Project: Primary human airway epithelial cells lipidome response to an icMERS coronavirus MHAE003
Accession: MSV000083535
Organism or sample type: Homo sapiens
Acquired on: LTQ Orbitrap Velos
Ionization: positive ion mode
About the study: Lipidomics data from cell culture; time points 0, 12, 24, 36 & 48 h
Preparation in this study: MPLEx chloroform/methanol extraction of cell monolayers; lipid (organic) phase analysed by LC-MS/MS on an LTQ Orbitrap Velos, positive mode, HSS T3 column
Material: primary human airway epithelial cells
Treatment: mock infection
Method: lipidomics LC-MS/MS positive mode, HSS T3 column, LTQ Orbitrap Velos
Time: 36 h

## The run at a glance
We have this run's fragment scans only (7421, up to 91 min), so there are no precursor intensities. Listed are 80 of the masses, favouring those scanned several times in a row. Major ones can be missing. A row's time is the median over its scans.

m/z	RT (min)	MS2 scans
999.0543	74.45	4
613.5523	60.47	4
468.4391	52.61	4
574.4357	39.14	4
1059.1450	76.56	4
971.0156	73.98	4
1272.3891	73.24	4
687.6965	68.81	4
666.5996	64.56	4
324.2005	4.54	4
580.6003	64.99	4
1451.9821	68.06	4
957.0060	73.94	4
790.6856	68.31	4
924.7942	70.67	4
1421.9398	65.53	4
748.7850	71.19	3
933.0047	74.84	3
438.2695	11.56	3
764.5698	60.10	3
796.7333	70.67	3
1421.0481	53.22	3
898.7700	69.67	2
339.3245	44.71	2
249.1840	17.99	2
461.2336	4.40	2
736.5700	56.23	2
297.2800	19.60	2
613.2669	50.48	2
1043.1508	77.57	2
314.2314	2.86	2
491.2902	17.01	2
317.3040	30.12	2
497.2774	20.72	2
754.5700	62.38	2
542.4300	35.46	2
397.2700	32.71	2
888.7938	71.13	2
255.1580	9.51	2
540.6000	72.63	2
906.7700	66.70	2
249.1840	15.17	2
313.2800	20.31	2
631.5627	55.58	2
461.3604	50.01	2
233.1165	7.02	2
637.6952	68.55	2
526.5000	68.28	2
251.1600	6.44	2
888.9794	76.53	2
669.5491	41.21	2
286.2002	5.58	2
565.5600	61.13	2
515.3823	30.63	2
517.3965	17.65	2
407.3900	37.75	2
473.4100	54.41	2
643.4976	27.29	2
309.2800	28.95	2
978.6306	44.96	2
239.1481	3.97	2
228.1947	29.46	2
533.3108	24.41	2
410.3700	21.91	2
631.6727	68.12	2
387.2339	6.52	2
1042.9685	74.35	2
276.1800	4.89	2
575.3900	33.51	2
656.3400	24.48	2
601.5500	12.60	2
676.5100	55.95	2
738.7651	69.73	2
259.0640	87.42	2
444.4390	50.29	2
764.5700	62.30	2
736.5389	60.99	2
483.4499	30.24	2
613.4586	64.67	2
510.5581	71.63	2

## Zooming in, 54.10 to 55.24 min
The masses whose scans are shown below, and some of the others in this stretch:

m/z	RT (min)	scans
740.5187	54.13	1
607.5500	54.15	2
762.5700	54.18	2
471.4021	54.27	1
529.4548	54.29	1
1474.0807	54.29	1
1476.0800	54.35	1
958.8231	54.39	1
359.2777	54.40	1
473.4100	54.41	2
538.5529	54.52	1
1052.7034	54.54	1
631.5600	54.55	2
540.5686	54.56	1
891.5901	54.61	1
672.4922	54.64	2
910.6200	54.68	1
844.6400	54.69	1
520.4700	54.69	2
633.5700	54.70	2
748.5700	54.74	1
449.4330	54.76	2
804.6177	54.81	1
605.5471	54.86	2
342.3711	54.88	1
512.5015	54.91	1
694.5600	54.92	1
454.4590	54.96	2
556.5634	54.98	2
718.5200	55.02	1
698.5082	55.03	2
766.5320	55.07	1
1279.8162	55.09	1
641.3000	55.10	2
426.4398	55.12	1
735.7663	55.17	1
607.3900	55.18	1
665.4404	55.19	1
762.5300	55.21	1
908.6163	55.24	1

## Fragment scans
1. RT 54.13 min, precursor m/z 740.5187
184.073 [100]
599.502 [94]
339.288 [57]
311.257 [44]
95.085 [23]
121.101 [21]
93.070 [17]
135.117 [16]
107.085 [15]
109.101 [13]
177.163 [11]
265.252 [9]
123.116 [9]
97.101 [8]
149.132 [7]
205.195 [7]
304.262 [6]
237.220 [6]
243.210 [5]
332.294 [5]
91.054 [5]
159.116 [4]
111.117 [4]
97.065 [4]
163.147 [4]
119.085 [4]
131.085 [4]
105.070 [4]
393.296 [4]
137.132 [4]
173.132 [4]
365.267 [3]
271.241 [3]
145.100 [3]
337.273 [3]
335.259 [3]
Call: The ion is C41H75NO8P+. (p = 1.00). Class: Glycerophospholipids.
Peak assignments: 599.502 C39H67O4+; 339.288 C21H39O3+; 332.294 C22H38NO+; 311.257 C19H35O3+; 304.262 C20H34NO+; 265.252 C18H33O+; 243.210 C18H27+; 237.220 C16H29O+; 205.195 C15H25+; 184.073 C5H15NO4P+; 177.163 C13H21+; 163.147 C12H19+; 159.116 C12H15+; 149.132 C11H17+; 135.117 C10H15+; 123.116 C9H15+; 121.101 C9H13+; 119.085 C9H11+; 111.117 C8H15+; 109.101 C8H13+; 107.085 C8H11+; 97.101 C7H13+; 97.065 C6H9O+; 95.085 C7H11+; 93.070 C7H9+; 91.054 C7H7+

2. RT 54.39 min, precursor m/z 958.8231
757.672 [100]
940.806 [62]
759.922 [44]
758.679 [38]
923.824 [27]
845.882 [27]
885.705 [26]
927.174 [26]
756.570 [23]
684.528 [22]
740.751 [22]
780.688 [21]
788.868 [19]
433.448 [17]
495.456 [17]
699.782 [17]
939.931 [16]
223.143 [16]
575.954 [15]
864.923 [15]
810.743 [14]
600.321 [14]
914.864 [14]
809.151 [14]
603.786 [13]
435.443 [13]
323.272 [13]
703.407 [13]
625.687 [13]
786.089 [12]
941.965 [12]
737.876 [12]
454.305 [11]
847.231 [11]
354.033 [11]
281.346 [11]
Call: A weak lead: HexCer 50:0;O4, C56H111NO10, [M+H]+.

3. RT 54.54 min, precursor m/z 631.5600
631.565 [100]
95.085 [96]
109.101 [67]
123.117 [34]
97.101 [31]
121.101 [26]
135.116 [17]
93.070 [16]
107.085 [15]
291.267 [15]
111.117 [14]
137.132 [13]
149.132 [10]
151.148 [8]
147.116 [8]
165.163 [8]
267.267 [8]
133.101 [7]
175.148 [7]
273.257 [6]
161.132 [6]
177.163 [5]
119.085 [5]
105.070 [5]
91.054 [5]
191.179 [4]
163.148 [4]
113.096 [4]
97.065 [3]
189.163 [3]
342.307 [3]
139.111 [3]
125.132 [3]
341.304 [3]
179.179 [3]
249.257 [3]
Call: Tentative composition C41H75O4+.
Peak assignments: 631.565 C41H75O4+ precursor; 291.267 C20H35O+; 273.257 C20H33+; 267.267 C18H35O+; 191.179 C14H23+; 177.163 C13H21+; 175.148 C13H19+; 165.163 C12H21+; 161.132 C12H17+; 151.148 C11H19+; 149.132 C11H17+; 147.116 C11H15+; 137.132 C10H17+; 135.116 C10H15+; 133.101 C10H13+; 123.117 C9H15+; 121.101 C9H13+; 119.085 C9H11+; 111.117 C8H15+; 109.101 C8H13+; 107.085 C8H11+; 105.070 C8H9+; 97.101 C7H13+; 95.085 C7H11+; 93.070 C7H9+; 91.054 C7H7+

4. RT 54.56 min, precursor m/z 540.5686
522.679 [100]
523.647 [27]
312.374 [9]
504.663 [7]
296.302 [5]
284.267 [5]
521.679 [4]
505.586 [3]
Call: Tentative composition C35H74NO2+.

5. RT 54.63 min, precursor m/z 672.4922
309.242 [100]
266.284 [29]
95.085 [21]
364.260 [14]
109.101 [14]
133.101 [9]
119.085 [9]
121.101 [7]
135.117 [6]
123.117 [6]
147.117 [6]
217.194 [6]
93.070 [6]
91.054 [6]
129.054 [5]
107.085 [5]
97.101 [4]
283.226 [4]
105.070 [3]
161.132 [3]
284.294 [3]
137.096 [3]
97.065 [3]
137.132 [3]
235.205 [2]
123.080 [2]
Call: The ion is C37H71NO7P+. (p = 0.99). Class: Glycerophospholipids.
Peak assignments: 309.242 C19H33O3+; 283.226 C17H31O3+; 266.284 C18H36N+; 217.194 C16H25+; 147.117 C11H15+; 135.117 C10H15+; 133.101 C10H13+; 129.054 C6H9O3+; 123.117 C9H15+; 121.101 C9H13+; 119.085 C9H11+; 109.101 C8H13+; 107.085 C8H11+; 97.101 C7H13+; 95.085 C7H11+; 93.070 C7H9+; 91.054 C7H7+

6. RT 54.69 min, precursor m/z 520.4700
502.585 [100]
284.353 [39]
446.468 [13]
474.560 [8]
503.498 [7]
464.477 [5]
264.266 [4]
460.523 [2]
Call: The ion is C33H62NO3+. This scan alone may not settle the call. Some main peaks are unassigned, so the spectrum may be mixed.

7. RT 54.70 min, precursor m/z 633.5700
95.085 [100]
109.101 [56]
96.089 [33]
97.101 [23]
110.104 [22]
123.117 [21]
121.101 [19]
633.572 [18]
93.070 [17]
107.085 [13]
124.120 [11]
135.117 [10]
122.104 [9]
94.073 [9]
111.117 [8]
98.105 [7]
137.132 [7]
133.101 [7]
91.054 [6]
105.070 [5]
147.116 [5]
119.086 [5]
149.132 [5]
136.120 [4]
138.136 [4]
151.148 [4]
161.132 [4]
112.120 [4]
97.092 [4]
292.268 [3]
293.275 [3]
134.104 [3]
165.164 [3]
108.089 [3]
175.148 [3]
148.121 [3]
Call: Fragments with one fitting formula: 147.116 C11H15+, 137.132 C10H17+, 135.117 C10H15+, 133.101 C10H13+, 123.117 C9H15+, 121.101 C9H13+, 119.086 C9H11+, 111.117 C8H15+, 109.101 C8H13+, 107.085 C8H11+, 105.070 C8H9+, 97.101 C7H13+, 95.085 C7H11+, 93.070 C7H9+, 91.054 C7H7+. Formula: undetermined. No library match.

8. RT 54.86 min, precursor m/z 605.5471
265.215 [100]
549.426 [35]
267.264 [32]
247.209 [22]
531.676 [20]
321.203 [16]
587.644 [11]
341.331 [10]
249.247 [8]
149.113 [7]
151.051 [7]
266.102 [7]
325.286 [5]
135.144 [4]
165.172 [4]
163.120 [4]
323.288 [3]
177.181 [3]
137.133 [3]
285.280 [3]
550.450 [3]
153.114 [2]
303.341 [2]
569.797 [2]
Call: Tentative composition C39H73O4+.

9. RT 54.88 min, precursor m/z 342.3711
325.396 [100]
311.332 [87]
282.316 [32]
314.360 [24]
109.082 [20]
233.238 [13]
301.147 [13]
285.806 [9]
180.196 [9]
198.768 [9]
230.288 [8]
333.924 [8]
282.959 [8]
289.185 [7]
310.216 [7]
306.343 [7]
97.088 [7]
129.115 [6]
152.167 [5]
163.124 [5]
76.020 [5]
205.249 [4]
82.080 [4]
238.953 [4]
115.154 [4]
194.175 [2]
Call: Tentative composition C22H48NO+. Some main peaks are unassigned, so the spectrum may be mixed.

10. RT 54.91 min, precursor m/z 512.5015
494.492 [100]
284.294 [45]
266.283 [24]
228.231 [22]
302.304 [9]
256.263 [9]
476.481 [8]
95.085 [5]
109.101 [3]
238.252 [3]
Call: Lipid Cer 32:0;O2 (C32H65NO3, [M+H]+), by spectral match. (ceramide).
Peak assignments: 494.492 C32H64NO2+; 476.481 C32H62NO+; 302.304 C18H40NO2+; 284.294 C18H38NO+; 266.283 C18H36N+; 256.263 C16H34NO+; 238.252 C16H32N+; 228.231 C14H30NO+; 109.101 C8H13+; 95.085 C7H11+

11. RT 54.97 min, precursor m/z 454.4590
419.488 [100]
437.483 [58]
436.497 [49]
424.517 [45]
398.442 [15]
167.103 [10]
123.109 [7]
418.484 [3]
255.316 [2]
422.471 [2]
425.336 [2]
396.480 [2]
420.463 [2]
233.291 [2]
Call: The ion is C29H60NO2+. This scan alone may not settle the call. Some main peaks are unassigned, so the spectrum may be mixed.

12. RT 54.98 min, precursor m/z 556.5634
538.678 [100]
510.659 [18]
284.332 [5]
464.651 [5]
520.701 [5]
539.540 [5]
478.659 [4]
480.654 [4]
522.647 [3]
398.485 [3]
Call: Tentative composition C35H74NO3+. Some main peaks are unassigned, so the spectrum may be mixed.

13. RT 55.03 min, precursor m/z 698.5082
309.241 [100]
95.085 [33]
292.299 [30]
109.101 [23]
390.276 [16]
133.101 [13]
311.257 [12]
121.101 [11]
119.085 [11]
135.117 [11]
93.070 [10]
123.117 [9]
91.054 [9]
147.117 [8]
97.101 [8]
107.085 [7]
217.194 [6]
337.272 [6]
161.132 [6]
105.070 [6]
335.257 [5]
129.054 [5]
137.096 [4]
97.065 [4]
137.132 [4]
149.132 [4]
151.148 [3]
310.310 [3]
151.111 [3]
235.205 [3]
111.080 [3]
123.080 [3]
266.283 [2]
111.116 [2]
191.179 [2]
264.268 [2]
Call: The ion is C39H73NO7P+. (p = 1.00). Class: Glycerophospholipids.
Peak assignments: 390.276 C20H41NO4P+; 337.272 C21H37O3+; 335.257 C21H35O3+; 311.257 C19H35O3+; 309.241 C19H33O3+; 292.299 C20H38N+; 217.194 C16H25+; 161.132 C12H17+; 147.117 C11H15+; 137.096 C9H13O+; 135.117 C10H15+; 133.101 C10H13+; 129.054 C6H9O3+; 123.117 C9H15+; 121.101 C9H13+; 119.085 C9H11+; 109.101 C8H13+; 107.085 C8H11+; 105.070 C8H9+; 97.101 C7H13+; 95.085 C7H11+; 93.070 C7H9+; 91.054 C7H7+

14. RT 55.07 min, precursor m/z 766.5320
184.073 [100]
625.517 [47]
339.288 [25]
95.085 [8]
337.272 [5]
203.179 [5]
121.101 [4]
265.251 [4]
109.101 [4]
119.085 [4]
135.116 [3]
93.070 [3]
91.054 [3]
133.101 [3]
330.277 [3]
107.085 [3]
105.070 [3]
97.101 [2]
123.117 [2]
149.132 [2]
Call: The ion is C43H77NO8P+. (p = 1.00). Class: Glycerophospholipids.
Peak assignments: 625.517 C41H69O4+; 339.288 C21H39O3+; 337.272 C21H37O3+; 265.251 C18H33O+; 203.179 C15H23+; 184.073 C5H15NO4P+; 121.101 C9H13+; 95.085 C7H11+

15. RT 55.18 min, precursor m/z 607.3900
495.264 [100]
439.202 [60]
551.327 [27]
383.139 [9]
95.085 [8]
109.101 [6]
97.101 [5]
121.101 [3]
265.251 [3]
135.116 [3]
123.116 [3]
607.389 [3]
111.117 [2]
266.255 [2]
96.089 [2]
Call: C38H56O4P+; most likely C38H55O4P as [M+H]+. No structure assigned. (p = 0.86).
Peak assignments: 607.389 C38H56O4P+ precursor; 551.327 C34H48O4P+; 495.264 C30H40O4P+; 439.202 C26H32O4P+; 383.139 C22H24O4P+; 109.101 C8H13+; 97.101 C7H13+; 95.085 C7H11+
Chance of each structure for C38H55O4P [M+H]+: CC(C)(C)c1ccc(OP(=O)(Oc2ccc(C(C)(C)C)cc2C(C)(C)C)Oc2ccc(C(C)(C)C)cc2C(C)(C)C)cc1 (in silico) 0.16; (2-tert-butylphenyl) bis(2,4-ditert-butylphenyl) phosphate, CC(C)(C)c1ccc(OP(=O)(Oc2ccccc2C(C)(C)C)Oc2ccc(C(C)(C)C)cc2C(C)(C)C)c(C(C)(C)C)c1 0.04; something else 0.80

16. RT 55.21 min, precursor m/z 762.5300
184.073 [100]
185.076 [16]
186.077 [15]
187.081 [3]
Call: C40H77NO10P+; most likely C40H76NO10P as [M+H]+. No structure assigned. (p = 0.97). Class: Glycerophospholipids.
Peak assignments: 184.073 C5H15NO4P+

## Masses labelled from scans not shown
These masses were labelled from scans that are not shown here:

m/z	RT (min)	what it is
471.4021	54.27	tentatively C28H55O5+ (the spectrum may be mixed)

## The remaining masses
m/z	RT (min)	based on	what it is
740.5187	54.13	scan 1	C41H75NO8P+
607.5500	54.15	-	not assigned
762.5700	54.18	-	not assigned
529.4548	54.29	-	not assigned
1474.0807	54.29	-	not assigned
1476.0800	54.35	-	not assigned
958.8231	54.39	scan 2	tentatively HexCer 50:0;O4, C56H111NO10 [M+H]+
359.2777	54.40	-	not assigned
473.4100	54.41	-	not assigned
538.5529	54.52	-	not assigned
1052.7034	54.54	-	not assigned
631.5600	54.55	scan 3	tentatively C41H75O4+
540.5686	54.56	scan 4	tentatively C35H74NO2+
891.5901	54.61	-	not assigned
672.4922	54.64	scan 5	C37H71NO7P+
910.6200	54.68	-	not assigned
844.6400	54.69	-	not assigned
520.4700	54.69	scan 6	probably C33H62NO3+ (the spectrum may be mixed)
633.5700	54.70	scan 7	not assigned
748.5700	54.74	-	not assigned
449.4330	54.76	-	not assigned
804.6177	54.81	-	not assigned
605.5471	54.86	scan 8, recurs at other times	tentatively C39H73O4+ (perhaps background, or a peak's tail)
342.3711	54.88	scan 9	tentatively C22H48NO+ (the spectrum may be mixed)
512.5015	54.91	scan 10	putatively Cer 32:0;O2, C32H65NO3 [M+H]+
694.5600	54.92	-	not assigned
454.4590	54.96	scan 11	probably C29H60NO2+ (the spectrum may be mixed)
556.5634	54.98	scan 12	tentatively C35H74NO3+ (the spectrum may be mixed)
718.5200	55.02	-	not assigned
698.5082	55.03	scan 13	C39H73NO7P+
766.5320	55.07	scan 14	C43H77NO8P+
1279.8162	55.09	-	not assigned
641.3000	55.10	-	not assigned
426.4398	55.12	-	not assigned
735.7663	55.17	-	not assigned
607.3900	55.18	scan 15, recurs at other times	probably C38H55O4P [M+H]+ (perhaps background, or a peak's tail)
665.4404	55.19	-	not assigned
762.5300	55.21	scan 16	probably C40H76NO10P [M+H]+
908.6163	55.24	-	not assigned